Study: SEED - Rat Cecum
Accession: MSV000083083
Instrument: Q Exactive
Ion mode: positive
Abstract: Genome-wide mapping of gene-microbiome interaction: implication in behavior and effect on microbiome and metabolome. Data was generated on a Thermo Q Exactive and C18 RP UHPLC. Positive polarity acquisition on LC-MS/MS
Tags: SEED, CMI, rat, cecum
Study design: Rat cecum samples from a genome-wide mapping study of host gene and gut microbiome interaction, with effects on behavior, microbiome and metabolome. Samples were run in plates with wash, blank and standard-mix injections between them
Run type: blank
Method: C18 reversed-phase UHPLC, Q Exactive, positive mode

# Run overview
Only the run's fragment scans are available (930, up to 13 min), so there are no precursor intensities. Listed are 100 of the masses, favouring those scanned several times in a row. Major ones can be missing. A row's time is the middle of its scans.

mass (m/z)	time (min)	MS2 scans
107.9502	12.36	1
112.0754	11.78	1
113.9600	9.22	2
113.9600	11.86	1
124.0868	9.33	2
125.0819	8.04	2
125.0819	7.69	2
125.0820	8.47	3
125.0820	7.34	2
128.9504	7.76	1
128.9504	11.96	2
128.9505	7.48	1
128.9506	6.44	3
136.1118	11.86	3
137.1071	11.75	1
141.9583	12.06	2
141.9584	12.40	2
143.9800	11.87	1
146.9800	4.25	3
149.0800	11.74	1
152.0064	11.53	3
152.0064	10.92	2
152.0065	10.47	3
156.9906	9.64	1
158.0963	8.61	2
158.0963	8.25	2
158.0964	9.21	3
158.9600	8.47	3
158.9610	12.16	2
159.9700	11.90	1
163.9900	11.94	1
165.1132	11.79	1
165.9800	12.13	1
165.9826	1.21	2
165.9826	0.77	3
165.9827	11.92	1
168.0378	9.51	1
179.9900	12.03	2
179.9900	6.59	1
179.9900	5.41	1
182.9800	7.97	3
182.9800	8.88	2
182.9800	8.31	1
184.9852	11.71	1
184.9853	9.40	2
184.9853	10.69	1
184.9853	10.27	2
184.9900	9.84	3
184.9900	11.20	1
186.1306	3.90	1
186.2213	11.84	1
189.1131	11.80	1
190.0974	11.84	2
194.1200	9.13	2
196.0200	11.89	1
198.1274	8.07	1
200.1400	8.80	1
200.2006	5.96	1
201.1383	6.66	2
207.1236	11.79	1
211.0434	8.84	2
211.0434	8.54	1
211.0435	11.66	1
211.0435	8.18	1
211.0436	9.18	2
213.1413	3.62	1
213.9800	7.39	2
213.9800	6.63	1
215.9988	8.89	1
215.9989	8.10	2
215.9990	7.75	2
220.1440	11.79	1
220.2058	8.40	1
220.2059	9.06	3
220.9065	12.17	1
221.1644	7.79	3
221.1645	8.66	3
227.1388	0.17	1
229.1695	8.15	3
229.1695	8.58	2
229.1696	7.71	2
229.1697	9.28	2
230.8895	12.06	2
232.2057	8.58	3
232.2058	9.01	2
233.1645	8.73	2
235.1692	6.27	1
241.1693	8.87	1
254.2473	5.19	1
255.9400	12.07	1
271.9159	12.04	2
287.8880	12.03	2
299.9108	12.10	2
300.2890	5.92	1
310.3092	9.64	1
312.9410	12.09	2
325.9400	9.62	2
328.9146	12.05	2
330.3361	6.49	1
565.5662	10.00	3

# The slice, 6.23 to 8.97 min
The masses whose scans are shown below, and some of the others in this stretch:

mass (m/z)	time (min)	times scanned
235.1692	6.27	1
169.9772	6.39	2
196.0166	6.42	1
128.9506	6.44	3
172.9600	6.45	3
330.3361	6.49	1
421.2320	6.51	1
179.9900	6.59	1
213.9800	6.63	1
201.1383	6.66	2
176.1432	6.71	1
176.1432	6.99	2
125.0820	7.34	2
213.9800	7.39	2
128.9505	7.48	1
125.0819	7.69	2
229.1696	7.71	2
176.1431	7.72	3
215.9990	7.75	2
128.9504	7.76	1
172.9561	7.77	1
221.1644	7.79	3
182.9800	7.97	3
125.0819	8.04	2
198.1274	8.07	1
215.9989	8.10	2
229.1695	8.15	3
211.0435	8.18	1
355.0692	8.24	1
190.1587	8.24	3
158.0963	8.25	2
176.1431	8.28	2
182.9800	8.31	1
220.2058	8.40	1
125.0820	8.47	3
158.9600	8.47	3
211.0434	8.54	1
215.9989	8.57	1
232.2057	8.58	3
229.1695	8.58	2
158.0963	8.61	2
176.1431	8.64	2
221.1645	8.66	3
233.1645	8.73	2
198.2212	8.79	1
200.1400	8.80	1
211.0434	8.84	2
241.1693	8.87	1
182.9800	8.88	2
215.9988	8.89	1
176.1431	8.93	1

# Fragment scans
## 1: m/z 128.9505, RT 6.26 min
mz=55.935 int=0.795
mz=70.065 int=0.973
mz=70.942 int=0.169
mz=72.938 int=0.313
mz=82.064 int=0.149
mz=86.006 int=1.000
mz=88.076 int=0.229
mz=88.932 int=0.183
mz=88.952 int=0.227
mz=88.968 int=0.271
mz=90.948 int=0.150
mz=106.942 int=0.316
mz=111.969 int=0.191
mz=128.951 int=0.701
Likely iron adduct ion: FeC2H3NO2+. Estimated probability 0.97.

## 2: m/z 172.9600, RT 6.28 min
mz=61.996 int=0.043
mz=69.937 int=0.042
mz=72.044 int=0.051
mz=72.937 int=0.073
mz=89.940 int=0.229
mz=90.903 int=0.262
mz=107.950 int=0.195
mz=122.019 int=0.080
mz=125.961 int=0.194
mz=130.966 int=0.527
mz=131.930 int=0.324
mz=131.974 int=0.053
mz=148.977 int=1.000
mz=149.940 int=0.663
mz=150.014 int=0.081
Reads as inorganic or metal-containing ion. Estimated probability 0.80.

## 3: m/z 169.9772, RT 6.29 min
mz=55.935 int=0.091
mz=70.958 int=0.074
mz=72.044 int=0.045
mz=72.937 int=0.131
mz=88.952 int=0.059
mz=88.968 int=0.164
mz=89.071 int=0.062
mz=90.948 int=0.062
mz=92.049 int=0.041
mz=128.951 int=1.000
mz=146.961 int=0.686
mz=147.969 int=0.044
Reads as inorganic or metal-containing ion. Estimated probability 0.80.

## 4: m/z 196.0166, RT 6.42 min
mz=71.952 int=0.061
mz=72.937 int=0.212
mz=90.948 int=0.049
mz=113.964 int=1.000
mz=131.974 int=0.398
Reads as inorganic or metal-containing ion. Estimated probability 0.80.

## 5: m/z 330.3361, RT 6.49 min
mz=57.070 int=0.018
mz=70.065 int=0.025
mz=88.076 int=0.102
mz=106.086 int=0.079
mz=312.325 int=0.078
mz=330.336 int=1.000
Ion formula C20H44NO2+; adduct and structure open. Estimated probability 1.00.
Candidates for C20H43NO2 [M+H]+, with the chance of each: 2-[hexadecyl(2-hydroxyethyl)amino]ethanol, CCCCCCCCCCCCCCCCN(CCO)CCO (26%) | other (74%)
Peak formulas, by exact mass: m/z 330.336 precursor | m/z 312.325 C20H42NO+ | m/z 106.086 C4H12NO2+ | m/z 88.076 C4H10NO+ | m/z 70.065 C4H8N+ | m/z 57.070 C4H9+

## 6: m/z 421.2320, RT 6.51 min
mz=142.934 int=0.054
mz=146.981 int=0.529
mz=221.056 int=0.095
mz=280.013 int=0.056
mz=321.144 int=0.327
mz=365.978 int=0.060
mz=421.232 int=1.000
Ion C18H39NaO7P+, likely [M+Na]+ of C18H39O7P; structure open. Estimated probability 0.98. Class: Organic phosphoric acids and derivatives.
Candidates for C18H39O7P [M+Na]+, with the chance of each: Tri(butoxyethyl)phosphate, CCCCOCCOP(=O)(OCCOCCCC)OCCOCCCC (17%) | other (83%)
Peak formulas, by exact mass: m/z 421.232 precursor | m/z 321.144 C12H27NaO6P+ | m/z 221.056 C6H15NaO5P+ | m/z 146.981 C2H5NaO4P+

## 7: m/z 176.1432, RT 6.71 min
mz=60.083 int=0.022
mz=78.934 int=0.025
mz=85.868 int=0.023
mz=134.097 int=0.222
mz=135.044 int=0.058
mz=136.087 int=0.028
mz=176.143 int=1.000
Ion formula C12H18N+; adduct and structure open. Estimated probability 0.99.
Peak formulas, by exact mass: m/z 176.143 precursor | m/z 134.097 C9H12N+

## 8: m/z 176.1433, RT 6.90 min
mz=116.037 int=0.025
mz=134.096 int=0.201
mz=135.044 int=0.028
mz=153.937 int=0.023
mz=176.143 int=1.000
Ion formula C12H18N+; adduct and structure open. Estimated probability 0.99.
Peak formulas, by exact mass: m/z 176.143 precursor | m/z 134.096 C9H12N+

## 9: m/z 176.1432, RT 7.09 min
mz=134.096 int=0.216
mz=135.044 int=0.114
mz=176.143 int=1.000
Ion formula C12H18N+; adduct and structure open. Estimated probability 0.96.
Peak formulas, by exact mass: m/z 176.143 precursor | m/z 134.096 C9H12N+

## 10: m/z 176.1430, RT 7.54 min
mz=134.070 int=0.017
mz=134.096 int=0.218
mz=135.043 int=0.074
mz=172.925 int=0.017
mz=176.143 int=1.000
Ion formula C12H18N+; adduct and structure open. Estimated probability 0.98.
Peak formulas, by exact mass: m/z 176.143 precursor | m/z 134.096 C9H12N+

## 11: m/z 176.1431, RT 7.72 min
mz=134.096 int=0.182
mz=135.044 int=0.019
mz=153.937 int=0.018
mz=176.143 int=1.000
Ion formula C12H18N+; adduct and structure open. Estimated probability 0.99.
Peak formulas, by exact mass: m/z 176.143 precursor | m/z 134.096 C9H12N+

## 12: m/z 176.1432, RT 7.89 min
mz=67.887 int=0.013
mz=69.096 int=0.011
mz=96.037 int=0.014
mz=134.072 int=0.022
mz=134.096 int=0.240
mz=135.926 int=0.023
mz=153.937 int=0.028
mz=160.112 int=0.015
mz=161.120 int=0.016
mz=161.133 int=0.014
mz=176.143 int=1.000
Ion formula C12H18N+; adduct and structure open. Estimated probability 1.00.
Peak formulas, by exact mass: m/z 176.143 precursor | m/z 160.112 C11H14N+ | m/z 134.096 C9H12N+

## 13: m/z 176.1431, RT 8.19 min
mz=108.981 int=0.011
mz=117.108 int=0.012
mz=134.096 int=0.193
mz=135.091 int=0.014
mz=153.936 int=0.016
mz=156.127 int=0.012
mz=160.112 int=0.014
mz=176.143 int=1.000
Ion formula C12H18N+; adduct and structure open. Estimated probability 1.00.
Peak formulas, by exact mass: m/z 176.143 precursor | m/z 160.112 C11H14N+ | m/z 134.096 C9H12N+

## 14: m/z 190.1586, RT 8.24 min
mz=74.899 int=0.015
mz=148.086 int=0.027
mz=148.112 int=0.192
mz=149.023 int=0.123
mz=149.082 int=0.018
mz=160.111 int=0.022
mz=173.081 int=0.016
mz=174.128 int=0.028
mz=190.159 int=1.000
Ion formula C13H20N+; adduct and structure open. Estimated probability 1.00.
Candidates for C13H19N [M+H]+, with the chance of each: 3,3-dimethyl-6-propan-2-yl-1,2-dihydroindole, CC(C)c1ccc2c(c1)NCC2(C)C (4%) | 2-methyl-8-propan-2-yl-1,2,3,4-tetrahydroquinoline, CC1CCc2cccc(C(C)C)c2N1 (4%) | 3,3-dimethyl-7-propan-2-yl-1,2-dihydroindole, CC(C)c1cccc2c1NCC2(C)C (4%) | other (88%)
Peak formulas, by exact mass: m/z 190.159 precursor | m/z 174.128 C12H16N+ | m/z 148.112 C10H14N+

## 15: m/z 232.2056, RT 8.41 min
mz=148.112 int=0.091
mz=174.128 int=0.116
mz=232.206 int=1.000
Ion formula C16H26N+; adduct and structure open. Estimated probability 1.00.
Peak formulas, by exact mass: m/z 232.206 precursor | m/z 174.128 C12H16N+ | m/z 148.112 C10H14N+

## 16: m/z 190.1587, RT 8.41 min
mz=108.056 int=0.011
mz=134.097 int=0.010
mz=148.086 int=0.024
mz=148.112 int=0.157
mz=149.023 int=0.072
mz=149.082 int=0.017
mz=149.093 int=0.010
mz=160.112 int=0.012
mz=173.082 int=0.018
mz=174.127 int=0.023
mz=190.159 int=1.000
Ion formula C13H20N+; adduct and structure open. Estimated probability 1.00.
Candidates for C13H19N [M+H]+, with the chance of each: 3,3-dimethyl-6-propan-2-yl-1,2-dihydroindole, CC(C)c1ccc2c(c1)NCC2(C)C (4%) | 2-methyl-8-propan-2-yl-1,2,3,4-tetrahydroquinoline, CC1CCc2cccc(C(C)C)c2N1 (4%) | 3,3-dimethyl-7-propan-2-yl-1,2-dihydroindole, CC(C)c1cccc2c1NCC2(C)C (4%) | other (88%)
Peak formulas, by exact mass: m/z 190.159 precursor | m/z 174.127 C12H16N+ | m/z 160.112 C11H14N+ | m/z 148.112 C10H14N+ | m/z 134.097 C9H12N+

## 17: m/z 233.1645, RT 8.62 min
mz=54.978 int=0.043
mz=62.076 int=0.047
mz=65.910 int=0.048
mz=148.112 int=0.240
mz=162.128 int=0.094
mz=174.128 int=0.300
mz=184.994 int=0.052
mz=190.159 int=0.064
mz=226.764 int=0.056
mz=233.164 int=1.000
Ion formula C14H21N2O+; adduct and structure open. Estimated probability 0.99.
Peak formulas, by exact mass: m/z 233.164 precursor | m/z 190.159 C13H20N+ | m/z 174.128 C12H16N+ | m/z 162.128 C11H16N+ | m/z 148.112 C10H14N+

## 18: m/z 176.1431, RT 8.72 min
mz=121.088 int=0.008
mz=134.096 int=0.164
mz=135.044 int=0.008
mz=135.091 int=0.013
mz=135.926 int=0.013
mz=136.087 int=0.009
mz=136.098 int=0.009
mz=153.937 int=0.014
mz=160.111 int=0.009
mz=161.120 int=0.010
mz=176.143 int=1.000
Ion formula C12H18N+; adduct and structure open. Estimated probability 1.00.
Peak formulas, by exact mass: m/z 176.143 precursor | m/z 160.111 C11H14N+ | m/z 134.096 C9H12N+

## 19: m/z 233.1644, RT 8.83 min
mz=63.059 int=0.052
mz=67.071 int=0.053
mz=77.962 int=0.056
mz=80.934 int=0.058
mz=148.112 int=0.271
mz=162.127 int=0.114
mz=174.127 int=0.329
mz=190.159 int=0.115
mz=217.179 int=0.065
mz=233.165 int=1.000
Ion formula C14H21N2O+; adduct and structure open. Estimated probability 0.99.
Peak formulas, by exact mass: m/z 233.165 precursor | m/z 190.159 C13H20N+ | m/z 174.127 C12H16N+ | m/z 162.127 C11H16N+ | m/z 148.112 C10H14N+

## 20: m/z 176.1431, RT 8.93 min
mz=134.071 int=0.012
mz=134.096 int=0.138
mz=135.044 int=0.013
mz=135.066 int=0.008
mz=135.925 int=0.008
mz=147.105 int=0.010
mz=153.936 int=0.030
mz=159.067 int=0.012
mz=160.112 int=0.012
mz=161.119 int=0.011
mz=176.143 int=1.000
Ion formula C12H18N+; adduct and structure open. Estimated probability 1.00.
Peak formulas, by exact mass: m/z 176.143 precursor | m/z 160.112 C11H14N+ | m/z 134.096 C9H12N+

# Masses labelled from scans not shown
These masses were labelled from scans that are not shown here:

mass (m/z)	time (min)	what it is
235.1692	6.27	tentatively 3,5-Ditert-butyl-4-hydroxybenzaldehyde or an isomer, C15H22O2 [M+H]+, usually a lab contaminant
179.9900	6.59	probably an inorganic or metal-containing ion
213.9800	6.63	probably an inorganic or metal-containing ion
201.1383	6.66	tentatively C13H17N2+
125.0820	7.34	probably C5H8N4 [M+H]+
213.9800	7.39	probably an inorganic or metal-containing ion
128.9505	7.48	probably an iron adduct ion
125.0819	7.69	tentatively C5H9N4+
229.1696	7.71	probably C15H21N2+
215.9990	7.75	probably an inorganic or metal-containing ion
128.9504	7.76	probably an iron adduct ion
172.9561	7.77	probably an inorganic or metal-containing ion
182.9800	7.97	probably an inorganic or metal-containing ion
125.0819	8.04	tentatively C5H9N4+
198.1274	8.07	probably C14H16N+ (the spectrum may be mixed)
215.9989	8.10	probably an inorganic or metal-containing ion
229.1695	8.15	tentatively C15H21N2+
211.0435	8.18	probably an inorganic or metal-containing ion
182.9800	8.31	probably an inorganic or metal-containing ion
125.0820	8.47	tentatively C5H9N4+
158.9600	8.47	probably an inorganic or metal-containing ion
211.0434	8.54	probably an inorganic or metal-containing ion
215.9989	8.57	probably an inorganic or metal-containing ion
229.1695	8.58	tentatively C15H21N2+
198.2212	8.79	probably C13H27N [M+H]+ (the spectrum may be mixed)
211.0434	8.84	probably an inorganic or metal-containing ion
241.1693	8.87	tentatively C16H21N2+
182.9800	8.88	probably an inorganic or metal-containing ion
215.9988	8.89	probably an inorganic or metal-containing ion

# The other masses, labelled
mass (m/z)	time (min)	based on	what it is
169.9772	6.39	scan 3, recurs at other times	probably an inorganic or metal-containing ion (perhaps background, or a peak's tail)
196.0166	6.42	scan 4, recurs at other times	probably an inorganic or metal-containing ion (perhaps background, or a peak's tail)
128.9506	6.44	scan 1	probably an iron adduct ion
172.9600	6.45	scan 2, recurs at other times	probably an inorganic or metal-containing ion (perhaps background, or a peak's tail)
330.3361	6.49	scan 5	C20H44NO2+
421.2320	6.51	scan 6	probably C18H39O7P [M+Na]+
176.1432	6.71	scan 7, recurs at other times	C12H18N+ (perhaps background, or a peak's tail)
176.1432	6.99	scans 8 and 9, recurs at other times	C12H18N+ (perhaps background, or a peak's tail)
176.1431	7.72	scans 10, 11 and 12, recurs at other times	C12H18N+ (perhaps background, or a peak's tail)
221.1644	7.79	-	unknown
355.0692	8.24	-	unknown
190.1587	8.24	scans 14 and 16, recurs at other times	C13H20N+ (perhaps background, or a peak's tail)
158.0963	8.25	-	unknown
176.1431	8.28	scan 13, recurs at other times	C12H18N+ (perhaps background, or a peak's tail)
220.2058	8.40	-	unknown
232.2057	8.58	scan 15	C16H26N+
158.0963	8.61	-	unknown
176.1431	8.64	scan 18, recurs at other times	C12H18N+ (perhaps background, or a peak's tail)
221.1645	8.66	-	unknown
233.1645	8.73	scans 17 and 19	C14H21N2O+
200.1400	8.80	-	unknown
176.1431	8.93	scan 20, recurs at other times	C12H18N+ (perhaps background, or a peak's tail)